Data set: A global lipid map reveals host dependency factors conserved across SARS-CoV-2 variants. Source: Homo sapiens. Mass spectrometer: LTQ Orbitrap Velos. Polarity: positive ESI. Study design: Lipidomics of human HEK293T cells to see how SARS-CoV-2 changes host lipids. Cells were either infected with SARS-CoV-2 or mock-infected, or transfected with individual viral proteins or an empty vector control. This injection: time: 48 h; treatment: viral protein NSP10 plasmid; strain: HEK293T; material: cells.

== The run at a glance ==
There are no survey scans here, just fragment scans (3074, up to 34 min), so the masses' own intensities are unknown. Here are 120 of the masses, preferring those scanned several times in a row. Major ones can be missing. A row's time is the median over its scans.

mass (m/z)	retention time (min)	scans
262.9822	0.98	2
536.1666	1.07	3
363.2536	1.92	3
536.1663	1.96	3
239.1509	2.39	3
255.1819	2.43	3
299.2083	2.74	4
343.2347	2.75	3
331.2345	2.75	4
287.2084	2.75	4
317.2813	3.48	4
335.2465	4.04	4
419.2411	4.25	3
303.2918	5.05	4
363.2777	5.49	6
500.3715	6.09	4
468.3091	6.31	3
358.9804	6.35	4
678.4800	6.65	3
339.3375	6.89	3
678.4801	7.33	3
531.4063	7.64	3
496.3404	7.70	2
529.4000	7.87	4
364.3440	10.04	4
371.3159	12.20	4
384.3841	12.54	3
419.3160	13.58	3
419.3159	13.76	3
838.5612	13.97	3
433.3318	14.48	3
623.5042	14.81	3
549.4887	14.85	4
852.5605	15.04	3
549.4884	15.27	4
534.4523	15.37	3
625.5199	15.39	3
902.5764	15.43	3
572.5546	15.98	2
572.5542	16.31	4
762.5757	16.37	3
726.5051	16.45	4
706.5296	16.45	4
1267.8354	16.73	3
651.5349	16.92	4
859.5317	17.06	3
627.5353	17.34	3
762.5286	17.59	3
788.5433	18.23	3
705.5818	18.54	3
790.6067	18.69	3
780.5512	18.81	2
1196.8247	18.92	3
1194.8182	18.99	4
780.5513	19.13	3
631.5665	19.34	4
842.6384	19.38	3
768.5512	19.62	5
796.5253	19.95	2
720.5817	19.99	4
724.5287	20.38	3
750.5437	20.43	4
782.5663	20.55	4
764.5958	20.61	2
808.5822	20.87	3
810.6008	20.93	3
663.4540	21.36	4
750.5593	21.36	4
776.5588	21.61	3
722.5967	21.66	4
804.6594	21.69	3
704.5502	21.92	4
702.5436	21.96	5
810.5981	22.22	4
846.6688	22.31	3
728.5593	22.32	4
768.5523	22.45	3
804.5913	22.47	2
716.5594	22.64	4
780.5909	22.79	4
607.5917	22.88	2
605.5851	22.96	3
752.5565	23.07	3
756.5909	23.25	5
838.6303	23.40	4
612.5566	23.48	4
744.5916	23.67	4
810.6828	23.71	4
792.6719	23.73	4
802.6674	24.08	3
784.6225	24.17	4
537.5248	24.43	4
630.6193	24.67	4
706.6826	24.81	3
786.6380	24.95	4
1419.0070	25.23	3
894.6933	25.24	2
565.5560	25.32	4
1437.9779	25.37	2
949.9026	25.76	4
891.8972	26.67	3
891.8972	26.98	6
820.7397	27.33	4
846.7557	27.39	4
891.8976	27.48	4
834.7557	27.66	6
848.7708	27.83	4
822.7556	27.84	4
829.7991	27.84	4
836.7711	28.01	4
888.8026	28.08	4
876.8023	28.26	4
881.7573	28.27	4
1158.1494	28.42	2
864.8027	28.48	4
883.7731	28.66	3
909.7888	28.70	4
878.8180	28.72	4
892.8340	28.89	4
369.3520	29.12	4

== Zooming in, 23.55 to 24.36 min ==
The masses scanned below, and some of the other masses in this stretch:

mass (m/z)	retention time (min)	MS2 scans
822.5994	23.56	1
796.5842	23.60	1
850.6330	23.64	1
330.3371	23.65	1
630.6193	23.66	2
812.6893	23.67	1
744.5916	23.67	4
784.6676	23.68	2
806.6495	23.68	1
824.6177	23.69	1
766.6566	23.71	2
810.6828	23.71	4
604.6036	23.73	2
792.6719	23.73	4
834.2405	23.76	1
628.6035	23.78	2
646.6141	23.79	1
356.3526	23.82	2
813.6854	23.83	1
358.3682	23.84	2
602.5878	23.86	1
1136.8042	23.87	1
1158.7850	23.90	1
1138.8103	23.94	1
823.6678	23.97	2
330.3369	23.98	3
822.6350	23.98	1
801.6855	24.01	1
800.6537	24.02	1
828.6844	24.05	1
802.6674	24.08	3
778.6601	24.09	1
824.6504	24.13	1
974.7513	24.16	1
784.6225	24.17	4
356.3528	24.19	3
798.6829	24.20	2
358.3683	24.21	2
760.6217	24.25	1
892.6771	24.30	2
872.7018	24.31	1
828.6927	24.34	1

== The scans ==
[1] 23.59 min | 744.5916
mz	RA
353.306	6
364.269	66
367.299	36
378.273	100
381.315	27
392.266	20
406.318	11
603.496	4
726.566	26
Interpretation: Ion formula probably C42H83NO7P+.

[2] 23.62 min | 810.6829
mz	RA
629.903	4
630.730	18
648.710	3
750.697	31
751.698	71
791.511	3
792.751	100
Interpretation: Ion formula probably C48H92NO8+. A better scan would help confirm this. Some main peaks are unassigned, so the spectrum may be mixed.

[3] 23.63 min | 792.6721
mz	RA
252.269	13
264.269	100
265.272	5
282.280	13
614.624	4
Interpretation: Likely the lipid HexCer 42:2;O2 (C48H91NO8, [M+H-H2O]+). (p = 0.82)

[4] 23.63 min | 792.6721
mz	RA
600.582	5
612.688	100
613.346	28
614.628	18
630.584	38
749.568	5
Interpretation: Ion formula probably C48H90NO7+. Some main peaks are unassigned, so the spectrum may be mixed.

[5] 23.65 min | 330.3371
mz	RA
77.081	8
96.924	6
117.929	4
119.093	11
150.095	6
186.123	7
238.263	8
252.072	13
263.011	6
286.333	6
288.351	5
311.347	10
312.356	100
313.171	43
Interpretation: Ion formula probably C20H44NO2+. Some main peaks are unassigned, so the spectrum may be mixed.

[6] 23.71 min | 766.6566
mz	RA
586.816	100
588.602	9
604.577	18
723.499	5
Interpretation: Composition C46H88NO7+; not identified further. A better scan would help confirm this. Some main peaks are unassigned, so the spectrum may be mixed.

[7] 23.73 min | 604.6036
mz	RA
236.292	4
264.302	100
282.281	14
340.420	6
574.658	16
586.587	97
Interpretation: Composition C40H78NO2+; not identified further. A better scan would help confirm this. Some main peaks are unassigned, so the spectrum may be mixed.

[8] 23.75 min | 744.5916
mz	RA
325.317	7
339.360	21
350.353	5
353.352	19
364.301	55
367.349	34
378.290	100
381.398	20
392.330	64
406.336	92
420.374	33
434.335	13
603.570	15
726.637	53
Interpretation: Ion formula probably C42H83NO7P+.

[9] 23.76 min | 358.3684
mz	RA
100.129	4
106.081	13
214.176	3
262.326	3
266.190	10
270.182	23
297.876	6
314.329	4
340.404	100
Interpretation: Ion formula probably C22H48NO2+. Some main peaks are unassigned, so the spectrum may be mixed.

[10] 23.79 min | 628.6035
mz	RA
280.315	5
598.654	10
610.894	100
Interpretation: Composition C42H78NO2+; not identified further. A better scan would help confirm this. Some main peaks are unassigned, so the spectrum may be mixed.

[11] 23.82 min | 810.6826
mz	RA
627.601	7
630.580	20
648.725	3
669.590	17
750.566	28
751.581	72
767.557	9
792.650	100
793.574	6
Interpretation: Tentatively the lipid HexCer 42:1;O3 (C48H93NO9, [M+H-H2O]+). (p = 0.55)

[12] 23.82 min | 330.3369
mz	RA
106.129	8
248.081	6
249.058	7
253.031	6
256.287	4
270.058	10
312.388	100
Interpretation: Ion formula probably C20H44NO2+. Some main peaks are unassigned, so the spectrum may be mixed.

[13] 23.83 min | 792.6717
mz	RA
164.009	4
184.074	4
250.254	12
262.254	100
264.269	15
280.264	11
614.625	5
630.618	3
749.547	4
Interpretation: Tentatively the lipid HexCer 42:2;O2 (C48H91NO8, [M+H-H2O]+). (p = 0.61)

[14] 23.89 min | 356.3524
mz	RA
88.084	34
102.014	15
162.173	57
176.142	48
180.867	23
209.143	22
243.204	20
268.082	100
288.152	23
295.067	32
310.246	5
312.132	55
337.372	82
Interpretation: Composition C22H46NO2+; not identified further. Some main peaks are unassigned, so the spectrum may be mixed.

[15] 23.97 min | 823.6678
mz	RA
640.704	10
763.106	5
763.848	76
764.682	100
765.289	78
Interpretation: Composition C46H93N2NaO6P+; not identified further. A better scan would help confirm this. Some main peaks are unassigned, so the spectrum may be mixed.

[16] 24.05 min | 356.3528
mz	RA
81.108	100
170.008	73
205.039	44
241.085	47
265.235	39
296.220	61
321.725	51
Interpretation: Ion formula probably C22H46NO2+. Some main peaks are unassigned, so the spectrum may be mixed.

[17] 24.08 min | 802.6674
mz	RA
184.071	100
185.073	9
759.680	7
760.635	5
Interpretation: Ion formula probably C46H93NO7P+.

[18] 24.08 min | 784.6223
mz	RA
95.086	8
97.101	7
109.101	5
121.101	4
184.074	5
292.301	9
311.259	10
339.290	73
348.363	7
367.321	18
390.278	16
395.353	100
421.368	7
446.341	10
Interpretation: [M+H]+ of PE O-40:3, C45H86NO7P. (p = 0.99)

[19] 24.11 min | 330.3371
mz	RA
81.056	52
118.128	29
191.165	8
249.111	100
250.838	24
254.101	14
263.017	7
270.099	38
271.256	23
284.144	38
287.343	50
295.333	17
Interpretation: Composition C20H44NO2+; not identified further. Some main peaks are unassigned, so the spectrum may be mixed.

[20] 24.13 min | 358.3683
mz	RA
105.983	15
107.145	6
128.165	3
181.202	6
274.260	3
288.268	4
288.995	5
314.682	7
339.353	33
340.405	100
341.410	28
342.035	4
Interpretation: Composition C22H48NO2+; not identified further. A better scan would help confirm this. Some main peaks are unassigned, so the spectrum may be mixed.

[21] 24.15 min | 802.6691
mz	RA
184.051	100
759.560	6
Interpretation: Ion formula probably C46H93NO7P+. A better scan would help confirm this. (p = 0.83)

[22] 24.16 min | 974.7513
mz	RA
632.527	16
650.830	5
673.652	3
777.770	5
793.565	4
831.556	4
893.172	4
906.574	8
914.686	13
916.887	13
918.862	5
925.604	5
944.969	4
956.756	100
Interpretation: Ion formula probably C54H104NO13+. A better scan would help confirm this. Some main peaks are unassigned, so the spectrum may be mixed.

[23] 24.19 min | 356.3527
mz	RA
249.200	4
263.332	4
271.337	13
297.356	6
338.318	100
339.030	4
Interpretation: Composition C22H46NO2+; not identified further. (p = 0.96)

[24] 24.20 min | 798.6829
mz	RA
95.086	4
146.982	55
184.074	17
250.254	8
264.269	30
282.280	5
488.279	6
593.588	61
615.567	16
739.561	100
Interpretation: The fragments point to hexosylceramide: HexCer 18:1;O2/23:0, C47H91NO8, [M+H]+. Double-bond positions are not determined.

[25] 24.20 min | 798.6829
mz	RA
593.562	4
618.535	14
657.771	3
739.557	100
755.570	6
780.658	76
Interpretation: Ion formula probably C47H92NO8+. Some main peaks are unassigned, so the spectrum may be mixed.

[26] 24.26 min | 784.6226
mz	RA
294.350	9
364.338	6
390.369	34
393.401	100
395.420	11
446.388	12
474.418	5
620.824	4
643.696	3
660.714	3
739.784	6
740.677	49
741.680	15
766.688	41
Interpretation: Ion formula probably C45H87NO7P+. Some main peaks are unassigned, so the spectrum may be mixed.

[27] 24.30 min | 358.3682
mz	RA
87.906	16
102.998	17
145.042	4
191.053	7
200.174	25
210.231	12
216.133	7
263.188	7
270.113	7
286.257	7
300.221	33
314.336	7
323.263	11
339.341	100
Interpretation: Ion formula probably C22H48NO2+.

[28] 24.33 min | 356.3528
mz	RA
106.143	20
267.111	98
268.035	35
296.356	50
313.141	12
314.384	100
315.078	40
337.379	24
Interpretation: Ion formula probably C22H46NO2+. Some main peaks are unassigned, so the spectrum may be mixed.

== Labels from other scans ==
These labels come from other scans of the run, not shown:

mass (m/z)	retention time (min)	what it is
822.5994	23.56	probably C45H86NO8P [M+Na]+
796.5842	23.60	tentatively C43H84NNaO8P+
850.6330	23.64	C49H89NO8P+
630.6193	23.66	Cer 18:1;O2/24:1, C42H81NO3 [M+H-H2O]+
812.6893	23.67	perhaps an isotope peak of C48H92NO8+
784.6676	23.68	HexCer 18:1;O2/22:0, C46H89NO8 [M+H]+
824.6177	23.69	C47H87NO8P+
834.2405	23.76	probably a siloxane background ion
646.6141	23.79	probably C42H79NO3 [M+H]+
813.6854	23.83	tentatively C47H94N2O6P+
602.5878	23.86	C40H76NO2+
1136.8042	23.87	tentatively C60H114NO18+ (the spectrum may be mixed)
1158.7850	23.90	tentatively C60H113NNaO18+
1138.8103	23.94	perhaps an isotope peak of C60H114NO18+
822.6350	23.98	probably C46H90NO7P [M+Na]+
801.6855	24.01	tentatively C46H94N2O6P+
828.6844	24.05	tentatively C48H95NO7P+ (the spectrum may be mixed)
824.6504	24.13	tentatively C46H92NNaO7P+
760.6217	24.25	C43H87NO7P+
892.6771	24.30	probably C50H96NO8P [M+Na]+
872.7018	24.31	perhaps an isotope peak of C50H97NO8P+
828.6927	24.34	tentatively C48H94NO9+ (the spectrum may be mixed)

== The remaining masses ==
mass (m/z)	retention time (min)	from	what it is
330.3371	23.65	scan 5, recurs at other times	tentatively C20H44NO2+ (the spectrum may be mixed) (perhaps background, or a peak's tail)
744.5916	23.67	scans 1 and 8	tentatively C42H83NO7P+
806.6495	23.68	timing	probably [M+Na]+ of the molecule that gives 784.6676 (HexCer 18:1;O2/22:0)
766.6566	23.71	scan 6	probably C46H88NO7+ (the spectrum may be mixed)
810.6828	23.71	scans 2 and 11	tentatively HexCer 42:1;O3, C48H93NO9 [M+H-H2O]+
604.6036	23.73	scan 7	probably C40H78NO2+ (the spectrum may be mixed)
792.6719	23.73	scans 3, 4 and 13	likely HexCer 42:2;O2, C48H91NO8 [M+H-H2O]+
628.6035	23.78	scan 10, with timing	probably [M+H-H2O]+ of the molecule that gives 646.6141 (C42H79NO3)
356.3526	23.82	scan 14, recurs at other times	probably C22H46NO2+ (the spectrum may be mixed) (perhaps background, or a peak's tail)
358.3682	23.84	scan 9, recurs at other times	tentatively C22H48NO2+ (the spectrum may be mixed) (perhaps background, or a peak's tail)
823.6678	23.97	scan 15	probably C46H93N2NaO6P+ (the spectrum may be mixed)
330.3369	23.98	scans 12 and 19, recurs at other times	tentatively C20H44NO2+ (the spectrum may be mixed) (perhaps background, or a peak's tail)
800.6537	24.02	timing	probably [M+H]+ of the molecule that gives 822.6350 (C46H90NO7P)
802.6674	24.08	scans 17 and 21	tentatively C46H93NO7P+
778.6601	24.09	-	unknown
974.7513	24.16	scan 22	tentatively C54H104NO13+ (the spectrum may be mixed)
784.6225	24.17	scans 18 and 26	PE O-40:3, C45H86NO7P [M+H]+
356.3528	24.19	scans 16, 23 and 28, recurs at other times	tentatively C22H46NO2+ (the spectrum may be mixed) (perhaps background, or a peak's tail)
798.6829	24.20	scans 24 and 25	HexCer 18:1;O2/23:0, C47H91NO8 [M+H]+
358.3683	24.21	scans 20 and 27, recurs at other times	probably C22H48NO2+ (the spectrum may be mixed) (perhaps background, or a peak's tail)

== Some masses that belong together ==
- At 23.68 min, 2 masses probably come from one molecule, HexCer 18:1;O2/22:0 (C46H89NO8): 784.6676 [M+H]+ and 806.6495 [M+Na]+.
- At 23.79 min, 2 masses probably come from one molecule, C42H79NO3: 646.6141 [M+H]+ and 628.6035 [M+H-H2O]+.
- At 23.98 min, 2 masses probably come from one molecule, C46H90NO7P: 822.6350 [M+Na]+ and 800.6537 [M+H]+.